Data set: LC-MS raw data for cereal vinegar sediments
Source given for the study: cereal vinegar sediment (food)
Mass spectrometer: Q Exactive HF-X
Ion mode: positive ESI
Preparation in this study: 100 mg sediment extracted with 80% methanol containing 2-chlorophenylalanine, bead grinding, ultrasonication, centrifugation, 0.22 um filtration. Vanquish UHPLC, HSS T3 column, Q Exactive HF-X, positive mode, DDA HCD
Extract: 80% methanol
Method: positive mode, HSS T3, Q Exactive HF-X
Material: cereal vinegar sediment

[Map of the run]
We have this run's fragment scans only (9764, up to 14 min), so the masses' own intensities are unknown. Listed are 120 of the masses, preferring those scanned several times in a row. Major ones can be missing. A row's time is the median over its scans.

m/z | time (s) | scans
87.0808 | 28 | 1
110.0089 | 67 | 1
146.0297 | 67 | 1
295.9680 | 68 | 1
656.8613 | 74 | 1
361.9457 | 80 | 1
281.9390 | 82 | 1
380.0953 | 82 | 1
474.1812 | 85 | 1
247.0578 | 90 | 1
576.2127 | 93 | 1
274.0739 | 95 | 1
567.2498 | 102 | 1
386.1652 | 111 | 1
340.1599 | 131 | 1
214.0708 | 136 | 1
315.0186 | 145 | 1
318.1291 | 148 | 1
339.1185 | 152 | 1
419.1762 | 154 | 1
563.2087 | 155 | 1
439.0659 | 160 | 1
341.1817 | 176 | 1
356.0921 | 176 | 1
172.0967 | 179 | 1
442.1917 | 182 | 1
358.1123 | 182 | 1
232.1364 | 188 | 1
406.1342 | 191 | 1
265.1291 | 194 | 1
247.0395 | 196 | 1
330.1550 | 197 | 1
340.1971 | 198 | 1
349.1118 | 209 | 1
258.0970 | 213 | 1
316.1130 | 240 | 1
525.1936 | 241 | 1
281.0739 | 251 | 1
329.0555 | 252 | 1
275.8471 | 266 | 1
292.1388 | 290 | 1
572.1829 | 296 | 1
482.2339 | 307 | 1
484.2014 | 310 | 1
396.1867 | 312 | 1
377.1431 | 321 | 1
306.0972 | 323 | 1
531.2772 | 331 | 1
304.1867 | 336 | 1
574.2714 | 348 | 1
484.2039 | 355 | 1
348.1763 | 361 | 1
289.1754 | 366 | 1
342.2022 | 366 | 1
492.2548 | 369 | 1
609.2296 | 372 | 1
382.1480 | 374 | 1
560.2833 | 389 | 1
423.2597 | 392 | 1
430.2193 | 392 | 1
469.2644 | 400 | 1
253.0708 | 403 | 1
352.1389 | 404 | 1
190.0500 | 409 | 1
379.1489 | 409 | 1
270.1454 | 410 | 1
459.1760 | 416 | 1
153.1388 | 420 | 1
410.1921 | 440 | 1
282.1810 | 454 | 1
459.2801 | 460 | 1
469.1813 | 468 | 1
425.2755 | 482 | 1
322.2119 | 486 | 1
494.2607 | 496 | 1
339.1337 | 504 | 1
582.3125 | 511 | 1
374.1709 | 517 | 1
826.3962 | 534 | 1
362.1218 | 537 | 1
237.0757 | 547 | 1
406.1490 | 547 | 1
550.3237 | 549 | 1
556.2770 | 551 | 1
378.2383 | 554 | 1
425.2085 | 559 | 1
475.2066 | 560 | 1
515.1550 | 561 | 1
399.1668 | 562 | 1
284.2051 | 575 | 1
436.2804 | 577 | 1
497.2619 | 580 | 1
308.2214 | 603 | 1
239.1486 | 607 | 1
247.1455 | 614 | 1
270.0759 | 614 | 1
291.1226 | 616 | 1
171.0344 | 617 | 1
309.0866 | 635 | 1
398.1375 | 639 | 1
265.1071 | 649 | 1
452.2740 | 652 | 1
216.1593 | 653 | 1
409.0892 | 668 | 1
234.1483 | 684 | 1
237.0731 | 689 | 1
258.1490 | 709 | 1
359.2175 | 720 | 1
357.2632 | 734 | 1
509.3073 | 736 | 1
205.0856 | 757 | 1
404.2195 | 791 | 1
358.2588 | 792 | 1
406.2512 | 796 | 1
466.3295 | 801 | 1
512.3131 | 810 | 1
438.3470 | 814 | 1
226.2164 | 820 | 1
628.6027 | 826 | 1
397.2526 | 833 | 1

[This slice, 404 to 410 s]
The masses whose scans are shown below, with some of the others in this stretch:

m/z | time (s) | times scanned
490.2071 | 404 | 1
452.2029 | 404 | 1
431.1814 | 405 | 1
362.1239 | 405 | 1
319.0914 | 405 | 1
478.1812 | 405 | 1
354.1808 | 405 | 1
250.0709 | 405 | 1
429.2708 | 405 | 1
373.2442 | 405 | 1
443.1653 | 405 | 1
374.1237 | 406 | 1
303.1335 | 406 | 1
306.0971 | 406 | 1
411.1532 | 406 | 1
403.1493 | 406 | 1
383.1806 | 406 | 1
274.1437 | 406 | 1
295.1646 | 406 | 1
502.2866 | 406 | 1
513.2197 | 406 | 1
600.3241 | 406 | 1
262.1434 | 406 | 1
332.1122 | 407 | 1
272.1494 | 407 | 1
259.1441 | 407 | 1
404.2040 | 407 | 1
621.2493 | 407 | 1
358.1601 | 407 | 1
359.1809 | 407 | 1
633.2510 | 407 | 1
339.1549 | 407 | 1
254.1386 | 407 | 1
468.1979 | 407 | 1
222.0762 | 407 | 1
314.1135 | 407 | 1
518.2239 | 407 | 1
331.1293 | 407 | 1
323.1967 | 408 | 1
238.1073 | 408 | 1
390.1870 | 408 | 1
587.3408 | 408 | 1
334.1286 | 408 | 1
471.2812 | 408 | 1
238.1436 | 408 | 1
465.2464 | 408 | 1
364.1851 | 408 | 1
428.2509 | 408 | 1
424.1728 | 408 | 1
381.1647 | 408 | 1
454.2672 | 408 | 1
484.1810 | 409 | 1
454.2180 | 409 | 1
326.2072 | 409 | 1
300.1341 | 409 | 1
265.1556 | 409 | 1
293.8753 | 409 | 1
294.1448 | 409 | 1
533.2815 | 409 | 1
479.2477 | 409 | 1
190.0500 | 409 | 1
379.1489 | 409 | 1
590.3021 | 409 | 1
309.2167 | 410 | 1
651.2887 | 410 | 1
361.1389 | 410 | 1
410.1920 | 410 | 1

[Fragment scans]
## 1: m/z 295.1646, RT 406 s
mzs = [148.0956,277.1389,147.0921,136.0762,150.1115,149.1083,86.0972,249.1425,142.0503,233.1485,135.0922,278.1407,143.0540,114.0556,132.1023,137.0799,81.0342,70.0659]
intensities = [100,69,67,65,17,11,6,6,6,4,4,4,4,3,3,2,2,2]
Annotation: Best ion formula, uncertain: C15H23N2O4+. This ion alone may not settle the call.

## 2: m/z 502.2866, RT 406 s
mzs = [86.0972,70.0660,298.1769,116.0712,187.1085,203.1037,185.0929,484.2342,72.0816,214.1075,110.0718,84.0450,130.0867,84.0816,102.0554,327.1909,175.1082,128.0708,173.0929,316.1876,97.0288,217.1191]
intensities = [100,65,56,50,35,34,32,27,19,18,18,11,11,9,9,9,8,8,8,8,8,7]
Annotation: Ion C22H40N5O8+, likely [M+H]+ of C22H39N5O8; structure open.
Annotated peaks:
m/z 316.1876 C14H26N3O5+
m/z 298.1769 C14H24N3O4+
m/z 217.1191 C9H17N2O4+
m/z 214.1075 C10H16NO4+
m/z 203.1037 C8H15N2O4+
m/z 187.1085 C8H15N2O3+
m/z 185.0929 C8H13N2O3+
m/z 175.1082 C7H15N2O3+
m/z 173.0929 C7H13N2O3+
m/z 130.0867 C6H12NO2+
m/z 128.0708 C6H10NO2+
m/z 116.0712 C5H10NO2+
m/z 110.0718 C5H8N3+
m/z 102.0554 C4H8NO2+
m/z 97.0288 C5H5O2+
m/z 86.0972 C5H12N+
m/z 84.0816 C5H10N+
m/z 84.0450 C4H6NO+
m/z 72.0816 C4H10N+
m/z 70.0660 C4H8N+

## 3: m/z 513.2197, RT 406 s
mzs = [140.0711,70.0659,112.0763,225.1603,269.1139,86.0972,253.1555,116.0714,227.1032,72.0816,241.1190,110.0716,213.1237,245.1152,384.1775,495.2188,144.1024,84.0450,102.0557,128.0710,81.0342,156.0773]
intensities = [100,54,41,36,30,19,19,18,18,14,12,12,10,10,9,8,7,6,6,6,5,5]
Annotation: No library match. No formula scored well. Fragments with one fitting formula: 144.1024 C7H14NO2+, 140.0711 C7H10NO2+, 128.0710 C6H10NO2+, 116.0714 C5H10NO2+, 112.0763 C6H10NO+, 110.0716 C5H8N3+, 102.0557 C4H8NO2+, 86.0972 C5H12N+, 84.0450 C4H6NO+, 72.0816 C4H10N+, 70.0659 C4H8N+. Often a marker: 86.0972 (leucine or isoleucine immonium), 70.0659 (proline immonium); isomers are possible.

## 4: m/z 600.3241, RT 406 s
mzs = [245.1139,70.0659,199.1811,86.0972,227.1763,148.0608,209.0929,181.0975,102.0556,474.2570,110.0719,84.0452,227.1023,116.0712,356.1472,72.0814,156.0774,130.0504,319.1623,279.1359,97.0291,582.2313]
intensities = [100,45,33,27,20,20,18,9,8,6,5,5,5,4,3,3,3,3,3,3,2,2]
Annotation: Ion C27H46N5O10+, likely [M+H]+ of C27H45N5O10; structure open.
Annotated peaks:
m/z 474.2570 C20H36N5O8+
m/z 245.1139 C10H17N2O5+
m/z 227.1763 C12H23N2O2+
m/z 209.0929 C10H13N2O3+
m/z 199.1811 C11H23N2O+
m/z 181.0975 C9H13N2O2+
m/z 148.0608 C5H10NO4+
m/z 116.0712 C5H10NO2+
m/z 110.0719 C5H8N3+
m/z 102.0556 C4H8NO2+
m/z 86.0972 C5H12N+
m/z 84.0452 C4H6NO+
m/z 70.0659 C4H8N+

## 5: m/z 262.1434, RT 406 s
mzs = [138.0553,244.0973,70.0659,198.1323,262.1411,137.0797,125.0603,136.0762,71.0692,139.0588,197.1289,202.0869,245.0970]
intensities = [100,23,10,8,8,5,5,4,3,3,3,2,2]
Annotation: Best ion formula, uncertain: C15H20NO3+.
Annotated peaks:
m/z 138.0553 C7H8NO2+
m/z 136.0762 C8H10NO+
m/z 125.0603 C7H9O2+
m/z 70.0659 C4H8N+

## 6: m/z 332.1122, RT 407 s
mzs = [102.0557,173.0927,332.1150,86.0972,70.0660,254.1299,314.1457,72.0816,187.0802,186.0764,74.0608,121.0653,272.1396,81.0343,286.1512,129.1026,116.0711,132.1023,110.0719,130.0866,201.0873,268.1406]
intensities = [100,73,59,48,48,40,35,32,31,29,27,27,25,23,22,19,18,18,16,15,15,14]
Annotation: Best ion formula, uncertain: C17H18NO6+. This ion alone may not settle the call.
Annotated peaks:
m/z 332.1150 C17H18NO6+ (precursor)
m/z 186.0764 C8H12NO4+
m/z 130.0866 C6H12NO2+
m/z 121.0653 C8H9O+
m/z 116.0711 C5H10NO2+
m/z 102.0557 C4H8NO2+
m/z 86.0972 C5H12N+
m/z 81.0343 C5H5O+
m/z 74.0608 C3H8NO+
m/z 72.0816 C4H10N+
m/z 70.0660 C4H8N+

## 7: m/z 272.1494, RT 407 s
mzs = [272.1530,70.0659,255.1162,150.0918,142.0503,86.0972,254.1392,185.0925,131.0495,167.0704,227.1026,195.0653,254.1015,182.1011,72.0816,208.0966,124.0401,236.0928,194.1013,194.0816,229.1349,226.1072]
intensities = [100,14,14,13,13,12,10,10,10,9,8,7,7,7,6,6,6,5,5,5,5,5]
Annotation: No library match. No formula scored well. Losses from the precursor: H2O to 254.1392. Fragments with one fitting formula: 150.0918 C9H12NO+, 142.0503 C6H8NO3+, 124.0401 C6H6NO2+, 86.0972 C5H12N+, 72.0816 C4H10N+, 70.0659 C4H8N+. Often a marker: 86.0972 (leucine or isoleucine immonium), 70.0659 (proline immonium); isomers are possible.

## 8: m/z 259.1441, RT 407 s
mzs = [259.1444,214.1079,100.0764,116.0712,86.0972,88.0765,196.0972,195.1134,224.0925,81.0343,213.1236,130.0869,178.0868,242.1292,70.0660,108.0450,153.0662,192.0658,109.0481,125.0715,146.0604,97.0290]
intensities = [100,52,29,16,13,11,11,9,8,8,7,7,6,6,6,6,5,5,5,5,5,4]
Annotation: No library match. No formula scored well. Fragments with one fitting formula: 153.0662 C7H9N2O2+, 130.0869 C6H12NO2+, 125.0715 C6H9N2O+, 116.0712 C5H10NO2+, 108.0450 C6H6NO+, 100.0764 C5H10NO+, 97.0290 C5H5O2+, 88.0765 C4H10NO+, 86.0972 C5H12N+, 81.0343 C5H5O+, 70.0660 C4H8N+. Often a marker: 86.0972 (leucine or isoleucine immonium); isomers are possible.

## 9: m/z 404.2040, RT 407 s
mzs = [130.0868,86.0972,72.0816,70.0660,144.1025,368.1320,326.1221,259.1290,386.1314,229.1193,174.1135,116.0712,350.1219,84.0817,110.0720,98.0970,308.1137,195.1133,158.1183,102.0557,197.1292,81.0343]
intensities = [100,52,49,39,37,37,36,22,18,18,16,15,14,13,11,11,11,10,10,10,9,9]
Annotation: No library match. No formula scored well. Fragments with one fitting formula: 174.1135 C8H16NO3+, 158.1183 C8H16NO2+, 144.1025 C7H14NO2+, 130.0868 C6H12NO2+, 116.0712 C5H10NO2+, 110.0720 C5H8N3+, 102.0557 C4H8NO2+, 98.0970 C6H12N+, 86.0972 C5H12N+, 84.0817 C5H10N+, 81.0343 C5H5O+, 72.0816 C4H10N+, 70.0660 C4H8N+. Often a marker: 86.0972 (leucine or isoleucine immonium), 70.0660 (proline immonium); isomers are possible.

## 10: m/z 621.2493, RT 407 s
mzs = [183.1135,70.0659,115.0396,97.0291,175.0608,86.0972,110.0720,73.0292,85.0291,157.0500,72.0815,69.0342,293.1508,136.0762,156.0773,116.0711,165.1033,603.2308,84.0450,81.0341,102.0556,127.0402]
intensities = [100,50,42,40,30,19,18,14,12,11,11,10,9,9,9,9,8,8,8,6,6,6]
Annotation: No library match. No formula scored well. Fragments with one fitting formula: 165.1033 C9H13N2O+, 156.0773 C6H10N3O2+, 136.0762 C8H10NO+, 116.0711 C5H10NO2+, 115.0396 C5H7O3+, 110.0720 C5H8N3+, 102.0556 C4H8NO2+, 97.0291 C5H5O2+, 86.0972 C5H12N+, 85.0291 C4H5O2+, 84.0450 C4H6NO+, 81.0341 C5H5O+, 73.0292 C3H5O2+, 72.0815 C4H10N+, 70.0659 C4H8N+, 69.0342 C4H5O+. Often a marker: 110.0720 (histidine immonium), 86.0972 (leucine or isoleucine immonium), 70.0659 (proline immonium); isomers are possible.

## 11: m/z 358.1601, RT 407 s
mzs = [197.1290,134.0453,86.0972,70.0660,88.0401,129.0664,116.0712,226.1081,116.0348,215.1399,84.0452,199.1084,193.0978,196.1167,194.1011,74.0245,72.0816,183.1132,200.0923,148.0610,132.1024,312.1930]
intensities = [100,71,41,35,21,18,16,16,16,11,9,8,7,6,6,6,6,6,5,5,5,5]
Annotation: Ion C15H24N3O7+, likely [M+H]+ of C15H23N3O7; structure open.
Annotated peaks:
m/z 226.1081 C11H16NO4+
m/z 215.1399 C10H19N2O3+
m/z 200.0923 C9H14NO4+
m/z 199.1084 C9H15N2O3+
m/z 197.1290 C10H17N2O2+
m/z 193.0978 C10H13N2O2+
m/z 183.1132 C9H15N2O2+
m/z 148.0610 C5H10NO4+
m/z 134.0453 C4H8NO4+
m/z 132.1024 C6H14NO2+
m/z 129.0664 C5H9N2O2+
m/z 116.0712 C5H10NO2+
m/z 116.0348 C4H6NO3+
m/z 88.0401 C3H6NO2+
m/z 86.0972 C5H12N+
m/z 84.0452 C4H6NO+
m/z 74.0245 C2H4NO2+
m/z 72.0816 C4H10N+
m/z 70.0660 C4H8N+

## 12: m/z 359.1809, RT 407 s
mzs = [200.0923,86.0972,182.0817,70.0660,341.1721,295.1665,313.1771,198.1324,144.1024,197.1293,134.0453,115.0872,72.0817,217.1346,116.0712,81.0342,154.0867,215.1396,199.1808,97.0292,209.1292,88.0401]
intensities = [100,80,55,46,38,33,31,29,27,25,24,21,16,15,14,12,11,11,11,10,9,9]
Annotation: Ion C16H27N2O7+, likely [M+H]+ of C16H26N2O7; structure open.
Annotated peaks:
m/z 341.1721 C16H25N2O6+ (loss of H2O)
m/z 313.1771 C15H25N2O5+ (loss of CH2O2)
m/z 295.1665 C15H23N2O4+ (loss of CH2O2 + H2O)
m/z 217.1346 C13H17N2O+
m/z 215.1396 C10H19N2O3+
m/z 209.1292 C11H17N2O2+
m/z 200.0923 C9H14NO4+
m/z 199.1808 C11H23N2O+
m/z 197.1293 C10H17N2O2+
m/z 182.0817 C9H12NO3+
m/z 154.0867 C8H12NO2+
m/z 144.1024 C7H14NO2+
m/z 134.0453 C4H8NO4+
m/z 116.0712 C5H10NO2+
m/z 115.0872 C5H11N2O+
m/z 97.0292 C5H5O2+
m/z 88.0401 C3H6NO2+
m/z 86.0972 C5H12N+
m/z 81.0342 C5H5O+
m/z 72.0817 C4H10N+
m/z 70.0660 C4H8N+

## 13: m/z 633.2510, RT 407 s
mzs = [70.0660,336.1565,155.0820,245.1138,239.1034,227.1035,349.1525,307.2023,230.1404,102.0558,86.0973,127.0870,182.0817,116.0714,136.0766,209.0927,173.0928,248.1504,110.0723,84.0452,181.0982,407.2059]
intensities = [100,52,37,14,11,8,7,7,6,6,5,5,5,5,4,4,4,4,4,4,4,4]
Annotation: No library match. No formula scored well. Fragments with one fitting formula: 155.0820 C7H11N2O2+, 102.0558 C4H8NO2+, 86.0973 C5H12N+, 70.0660 C4H8N+. Often a marker: 70.0660 (proline immonium); isomers are possible.

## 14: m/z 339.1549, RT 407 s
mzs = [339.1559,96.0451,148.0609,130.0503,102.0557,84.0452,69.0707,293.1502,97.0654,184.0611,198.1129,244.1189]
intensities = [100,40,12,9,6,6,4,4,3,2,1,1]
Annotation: The ion is C16H23N2O6+. Likely class: Carboxylic acids and derivatives.
Annotated peaks:
m/z 339.1559 C16H23N2O6+ (precursor)
m/z 293.1502 C15H21N2O4+ (loss of CH2O2)
m/z 184.0611 C8H10NO4+
m/z 148.0609 C5H10NO4+
m/z 130.0503 C5H8NO3+
m/z 102.0557 C4H8NO2+
m/z 97.0654 C6H9O+
m/z 96.0451 C5H6NO+
m/z 84.0452 C4H6NO+
m/z 69.0707 C5H9+

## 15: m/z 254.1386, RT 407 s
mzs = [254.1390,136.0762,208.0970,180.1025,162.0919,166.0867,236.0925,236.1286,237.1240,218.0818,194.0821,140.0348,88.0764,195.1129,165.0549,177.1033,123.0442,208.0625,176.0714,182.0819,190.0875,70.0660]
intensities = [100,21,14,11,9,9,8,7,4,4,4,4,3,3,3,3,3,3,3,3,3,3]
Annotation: The ion is C13H20NO4+.
Annotated peaks:
m/z 254.1390 C13H20NO4+ (precursor)
m/z 236.1286 C13H18NO3+ (loss of H2O)
m/z 208.0970 C11H14NO3+ (loss of C2H6O)
m/z 194.0821 C10H12NO3+ (loss of C3H8O)
m/z 190.0875 C11H12NO2+
m/z 182.0819 C9H12NO3+ (loss of C4H8O)
m/z 180.1025 C10H14NO2+ (loss of C3H6O2)
m/z 176.0714 C10H10NO2+
m/z 166.0867 C9H12NO2+ (loss of C4H8O2)
m/z 165.0549 C9H9O3+ (loss of C4H11NO)
m/z 162.0919 C10H12NO+ (loss of C3H8O3)
m/z 140.0348 C6H6NO3+
m/z 136.0762 C8H10NO+
m/z 123.0442 C7H7O2+
m/z 88.0764 C4H10NO+
m/z 70.0660 C4H8N+

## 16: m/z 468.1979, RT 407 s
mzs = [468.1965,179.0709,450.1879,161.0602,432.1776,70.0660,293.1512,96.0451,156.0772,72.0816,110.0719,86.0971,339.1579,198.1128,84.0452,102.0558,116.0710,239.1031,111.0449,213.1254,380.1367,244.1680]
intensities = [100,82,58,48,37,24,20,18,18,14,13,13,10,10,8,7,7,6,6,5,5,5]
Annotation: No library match. Candidate ion formulas, none certain: C21H30N3O9+ 0.71. The first would be C21H29N3O9 as [M+H]+. Assuming C21H30N3O9+: fragment formulas: 450.1879 C21H28N3O8+, 432.1776 C21H26N3O7+, 380.1367 C18H22NO8+, 339.1579 C16H23N2O6+, 293.1512 C15H21N2O4+, 239.1031 C11H15N2O4+, 198.1128 C10H16NO3+, 179.0709 C10H11O3+, 161.0602 C10H9O2+, 156.0772 C6H10N3O2+, 116.0710 C5H10NO2+, 111.0449 C6H7O2+, 110.0719 C5H8N3+, 102.0558 C4H8NO2+, 96.0451 C5H6NO+, 86.0971 C5H12N+, 84.0452 C4H6NO+, 72.0816 C4H10N+, 70.0660 C4H8N+. Losses from the precursor: C5H7NO3 to 339.1579.

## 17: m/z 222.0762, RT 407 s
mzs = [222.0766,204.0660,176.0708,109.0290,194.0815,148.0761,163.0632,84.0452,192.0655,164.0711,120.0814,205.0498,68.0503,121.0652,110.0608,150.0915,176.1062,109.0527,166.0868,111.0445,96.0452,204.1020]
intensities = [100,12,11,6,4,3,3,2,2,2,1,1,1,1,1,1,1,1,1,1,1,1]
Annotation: The ion is C11H12NO4+.
Annotated peaks:
m/z 222.0766 C11H12NO4+ (precursor)
m/z 205.0498 C11H9O4+ (loss of NH3)
m/z 204.0660 C11H10NO3+ (loss of H2O)
m/z 194.0815 C10H12NO3+ (loss of CO)
m/z 192.0655 C10H10NO3+ (loss of CH2O)
m/z 176.0708 C10H10NO2+ (loss of CH2O2)
m/z 166.0868 C9H12NO2+ (loss of C2O2)
m/z 164.0711 C9H10NO2+ (loss of C2H2O2)
m/z 163.0632 C9H9NO2+•
m/z 150.0915 C9H12NO+ (loss of C2O3)
m/z 148.0761 C9H10NO+ (loss of C2H2O3)
m/z 121.0652 C8H9O+
m/z 120.0814 C8H10N+
m/z 111.0445 C6H7O2+
m/z 110.0608 C6H8NO+
m/z 109.0290 C6H5O2+
m/z 96.0452 C5H6NO+
m/z 84.0452 C4H6NO+
m/z 68.0503 C4H6N+

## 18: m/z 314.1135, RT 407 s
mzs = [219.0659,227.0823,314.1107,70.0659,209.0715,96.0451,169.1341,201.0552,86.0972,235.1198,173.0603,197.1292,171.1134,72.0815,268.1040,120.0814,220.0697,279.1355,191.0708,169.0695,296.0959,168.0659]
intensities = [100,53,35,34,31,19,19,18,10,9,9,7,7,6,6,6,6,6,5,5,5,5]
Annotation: Best ion formula, uncertain: C16H16N3O4+.
Annotated peaks:
m/z 227.0823 C13H11N2O2+ (loss of C3H5NO2)
m/z 219.0659 C12H11O4+ (loss of C4H5N3)
m/z 209.0715 C13H9N2O+
m/z 201.0552 C12H9O3+
m/z 191.0708 C11H11O3+
m/z 173.0603 C11H9O2+
m/z 168.0659 C8H10NO3+
m/z 120.0814 C8H10N+
m/z 96.0451 C5H6NO+
m/z 72.0815 C4H10N+
m/z 70.0659 C4H8N+

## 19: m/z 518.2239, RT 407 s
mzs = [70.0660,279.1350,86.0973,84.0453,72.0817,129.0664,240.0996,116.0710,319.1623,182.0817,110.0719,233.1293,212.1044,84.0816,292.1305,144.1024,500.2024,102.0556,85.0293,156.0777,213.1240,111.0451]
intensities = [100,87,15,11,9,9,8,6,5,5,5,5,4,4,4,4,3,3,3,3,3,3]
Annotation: Ion C24H32N5O8+, likely [M+H]+ of C24H31N5O8; structure open.
Annotated peaks:
m/z 319.1623 C12H23N4O6+
m/z 279.1350 C14H19N2O4+
m/z 240.0996 C10H14N3O4+
m/z 233.1293 C13H17N2O2+
m/z 212.1044 C9H14N3O3+
m/z 182.0817 C9H12NO3+
m/z 129.0664 C5H9N2O2+
m/z 116.0710 C5H10NO2+
m/z 110.0719 C5H8N3+
m/z 86.0973 C5H12N+
m/z 84.0453 C4H6NO+
m/z 72.0817 C4H10N+
m/z 70.0660 C4H8N+

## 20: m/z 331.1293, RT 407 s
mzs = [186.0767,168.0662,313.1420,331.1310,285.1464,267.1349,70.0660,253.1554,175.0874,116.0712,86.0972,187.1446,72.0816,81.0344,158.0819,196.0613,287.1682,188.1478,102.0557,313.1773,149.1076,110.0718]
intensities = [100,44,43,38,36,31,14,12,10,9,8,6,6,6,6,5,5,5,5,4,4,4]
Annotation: Best ion formula, uncertain: C17H19N2O5+.
Annotated peaks:
m/z 331.1310 C17H19N2O5+ (precursor)
m/z 196.0613 C9H10NO4+
m/z 186.0767 C8H12NO4+
m/z 175.0874 C10H11N2O+
m/z 168.0662 C8H10NO3+
m/z 158.0819 C7H12NO3+
m/z 149.1076 C9H13N2+
m/z 116.0712 C5H10NO2+
m/z 102.0557 C4H8NO2+
m/z 86.0972 C5H12N+
m/z 81.0344 C5H5O+
m/z 72.0816 C4H10N+
m/z 70.0660 C4H8N+

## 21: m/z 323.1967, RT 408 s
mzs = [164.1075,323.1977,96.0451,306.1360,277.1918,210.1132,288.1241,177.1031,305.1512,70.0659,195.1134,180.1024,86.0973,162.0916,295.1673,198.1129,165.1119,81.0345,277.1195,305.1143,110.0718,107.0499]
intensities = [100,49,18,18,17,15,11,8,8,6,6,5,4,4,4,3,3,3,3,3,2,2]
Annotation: The ion is C17H27N2O4+. Likely class: Carboxylic acids and derivatives.
Annotated peaks:
m/z 323.1977 C17H27N2O4+ (precursor)
m/z 277.1918 C16H25N2O2+ (loss of CH2O2)
m/z 210.1132 C11H16NO3+
m/z 195.1134 C10H15N2O2+
m/z 180.1024 C10H14NO2+
m/z 177.1031 C10H13N2O+
m/z 164.1075 C10H14NO+
m/z 162.0916 C10H12NO+
m/z 96.0451 C5H6NO+
m/z 86.0973 C5H12N+
m/z 70.0659 C4H8N+

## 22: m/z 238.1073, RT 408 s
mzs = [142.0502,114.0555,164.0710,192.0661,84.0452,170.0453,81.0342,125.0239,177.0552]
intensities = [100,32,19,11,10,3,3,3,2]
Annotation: The ion is C12H16NO4+.
Annotated peaks:
m/z 192.0661 C10H10NO3+ (loss of C2H6O)
m/z 164.0710 C9H10NO2+ (loss of C3H6O2)
m/z 142.0502 C6H8NO3+ (loss of C6H8O)
m/z 114.0555 C5H8NO2+
m/z 84.0452 C4H6NO+

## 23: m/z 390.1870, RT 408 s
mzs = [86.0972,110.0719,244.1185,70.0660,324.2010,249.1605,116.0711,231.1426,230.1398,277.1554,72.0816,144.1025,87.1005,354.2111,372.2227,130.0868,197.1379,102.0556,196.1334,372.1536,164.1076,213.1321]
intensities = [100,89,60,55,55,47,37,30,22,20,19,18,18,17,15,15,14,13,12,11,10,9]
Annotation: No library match. Candidate ion formulas, none certain: C16H28N3O8+ 0.31. Losses from the precursor: HCl to 354.2111. Fragments with one fitting formula: 164.1076 C10H14NO+, 144.1025 C7H14NO2+, 130.0868 C6H12NO2+, 116.0711 C5H10NO2+, 110.0719 C5H8N3+, 102.0556 C4H8NO2+, 86.0972 C5H12N+, 72.0816 C4H10N+, 70.0660 C4H8N+. Often a marker: 110.0719 (histidine immonium), 86.0972 (leucine or isoleucine immonium), 70.0660 (proline immonium); isomers are possible.

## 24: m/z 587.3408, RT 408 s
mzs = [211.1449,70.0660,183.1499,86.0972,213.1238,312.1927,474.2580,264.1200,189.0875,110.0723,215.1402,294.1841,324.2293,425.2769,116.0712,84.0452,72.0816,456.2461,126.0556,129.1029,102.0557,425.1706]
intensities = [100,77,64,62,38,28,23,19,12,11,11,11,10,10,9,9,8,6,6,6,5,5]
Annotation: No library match. No formula scored well. Fragments with one fitting formula: 129.1029 C6H13N2O+, 126.0556 C6H8NO2+, 116.0712 C5H10NO2+, 102.0557 C4H8NO2+, 86.0972 C5H12N+, 84.0452 C4H6NO+, 72.0816 C4H10N+, 70.0660 C4H8N+. Often a marker: 86.0972 (leucine or isoleucine immonium), 70.0660 (proline immonium); isomers are possible.

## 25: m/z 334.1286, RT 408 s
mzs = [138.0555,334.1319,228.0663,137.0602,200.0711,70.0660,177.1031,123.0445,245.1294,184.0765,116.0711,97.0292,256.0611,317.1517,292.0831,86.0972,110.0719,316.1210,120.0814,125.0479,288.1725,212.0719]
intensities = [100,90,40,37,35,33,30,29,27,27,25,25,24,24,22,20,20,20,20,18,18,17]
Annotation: Best ion formula, uncertain: C17H20NO6+.
Annotated peaks:
m/z 334.1319 C17H20NO6+ (precursor)
m/z 292.0831 C14H14NO6+ (loss of C3H6)
m/z 256.0611 C14H10NO4+
m/z 228.0663 C13H10NO3+
m/z 212.0719 C13H10NO2+
m/z 200.0711 C12H10NO2+
m/z 184.0765 C12H10NO+
m/z 138.0555 C7H8NO2+
m/z 137.0602 C8H9O2+
m/z 125.0479 C6H7NO2+•
m/z 123.0445 C7H7O2+
m/z 120.0814 C8H10N+
m/z 116.0711 C5H10NO2+
m/z 97.0292 C5H5O2+
m/z 86.0972 C5H12N+
m/z 70.0660 C4H8N+

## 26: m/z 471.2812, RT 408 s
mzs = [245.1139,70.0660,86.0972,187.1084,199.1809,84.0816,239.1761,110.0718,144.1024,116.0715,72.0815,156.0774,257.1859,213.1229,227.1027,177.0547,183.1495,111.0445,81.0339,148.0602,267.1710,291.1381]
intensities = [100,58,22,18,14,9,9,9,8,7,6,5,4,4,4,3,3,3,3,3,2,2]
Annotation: The ion is C22H39N4O7+. Likely class: Polypeptides.
Annotated peaks:
m/z 245.1139 C10H17N2O5+
m/z 239.1761 C13H23N2O2+
m/z 199.1809 C11H23N2O+
m/z 187.1084 C8H15N2O3+
m/z 156.0774 C6H10N3O2+
m/z 144.1024 C7H14NO2+
m/z 116.0715 C5H10NO2+
m/z 110.0718 C5H8N3+
m/z 86.0972 C5H12N+
m/z 84.0816 C5H10N+
m/z 72.0815 C4H10N+
m/z 70.0660 C4H8N+

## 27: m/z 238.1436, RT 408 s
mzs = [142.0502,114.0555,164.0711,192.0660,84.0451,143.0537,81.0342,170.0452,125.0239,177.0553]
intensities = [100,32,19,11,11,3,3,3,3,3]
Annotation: Best ion formula, uncertain: C13H20NO3+.
Annotated peaks:
m/z 164.0711 C9H10NO2+ (loss of C4H10O)
m/z 142.0502 C6H8NO3+ (loss of C7H12)
m/z 114.0555 C5H8NO2+
m/z 84.0451 C4H6NO+

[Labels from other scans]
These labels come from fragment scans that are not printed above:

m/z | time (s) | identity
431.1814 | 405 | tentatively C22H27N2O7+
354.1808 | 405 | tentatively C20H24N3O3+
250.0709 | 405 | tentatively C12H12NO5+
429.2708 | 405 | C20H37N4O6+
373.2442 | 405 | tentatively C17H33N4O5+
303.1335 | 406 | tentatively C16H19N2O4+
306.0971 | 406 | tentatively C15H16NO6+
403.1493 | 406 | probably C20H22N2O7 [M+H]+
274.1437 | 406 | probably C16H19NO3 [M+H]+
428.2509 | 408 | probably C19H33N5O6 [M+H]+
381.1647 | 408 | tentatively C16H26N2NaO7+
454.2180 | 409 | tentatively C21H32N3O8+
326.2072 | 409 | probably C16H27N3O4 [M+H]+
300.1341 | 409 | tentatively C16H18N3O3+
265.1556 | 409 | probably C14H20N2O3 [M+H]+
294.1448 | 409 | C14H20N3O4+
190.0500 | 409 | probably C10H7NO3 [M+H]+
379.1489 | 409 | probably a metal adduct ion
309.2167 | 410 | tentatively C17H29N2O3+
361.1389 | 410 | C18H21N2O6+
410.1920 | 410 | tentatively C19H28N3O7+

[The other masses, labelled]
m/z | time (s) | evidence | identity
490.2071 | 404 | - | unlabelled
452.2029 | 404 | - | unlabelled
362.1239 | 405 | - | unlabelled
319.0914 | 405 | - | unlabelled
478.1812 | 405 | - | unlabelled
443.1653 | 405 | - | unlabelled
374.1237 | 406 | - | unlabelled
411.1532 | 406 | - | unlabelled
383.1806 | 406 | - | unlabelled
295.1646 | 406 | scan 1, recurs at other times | tentatively C15H23N2O4+ (perhaps background, or a peak's tail)
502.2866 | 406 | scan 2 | probably C22H39N5O8 [M+H]+
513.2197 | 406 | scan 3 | unlabelled
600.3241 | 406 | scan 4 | probably C27H45N5O10 [M+H]+
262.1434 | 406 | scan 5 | tentatively C15H20NO3+
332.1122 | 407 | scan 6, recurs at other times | tentatively C17H18NO6+ (perhaps background, or a peak's tail)
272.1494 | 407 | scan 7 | unlabelled
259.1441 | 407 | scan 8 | unlabelled
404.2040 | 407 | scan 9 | unlabelled
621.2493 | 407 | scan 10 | unlabelled
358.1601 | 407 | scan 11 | probably C15H23N3O7 [M+H]+
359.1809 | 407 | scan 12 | probably C16H26N2O7 [M+H]+
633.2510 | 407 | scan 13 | unlabelled
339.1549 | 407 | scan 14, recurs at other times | C16H23N2O6+ (perhaps background, or a peak's tail)
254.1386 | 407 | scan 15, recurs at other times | C13H20NO4+ (perhaps background, or a peak's tail)
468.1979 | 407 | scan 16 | unlabelled
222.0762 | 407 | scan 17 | C11H12NO4+
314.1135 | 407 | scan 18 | tentatively C16H16N3O4+
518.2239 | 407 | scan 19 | probably C24H31N5O8 [M+H]+
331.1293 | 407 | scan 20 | tentatively C17H19N2O5+
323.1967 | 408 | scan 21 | C17H27N2O4+
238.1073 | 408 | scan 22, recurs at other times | C12H16NO4+ (perhaps background, or a peak's tail)
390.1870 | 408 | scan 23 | unlabelled
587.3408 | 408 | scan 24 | unlabelled
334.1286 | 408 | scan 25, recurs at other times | tentatively C17H20NO6+ (perhaps background, or a peak's tail)
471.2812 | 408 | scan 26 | C22H39N4O7+
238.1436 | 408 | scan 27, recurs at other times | tentatively C13H20NO3+ (perhaps background, or a peak's tail)
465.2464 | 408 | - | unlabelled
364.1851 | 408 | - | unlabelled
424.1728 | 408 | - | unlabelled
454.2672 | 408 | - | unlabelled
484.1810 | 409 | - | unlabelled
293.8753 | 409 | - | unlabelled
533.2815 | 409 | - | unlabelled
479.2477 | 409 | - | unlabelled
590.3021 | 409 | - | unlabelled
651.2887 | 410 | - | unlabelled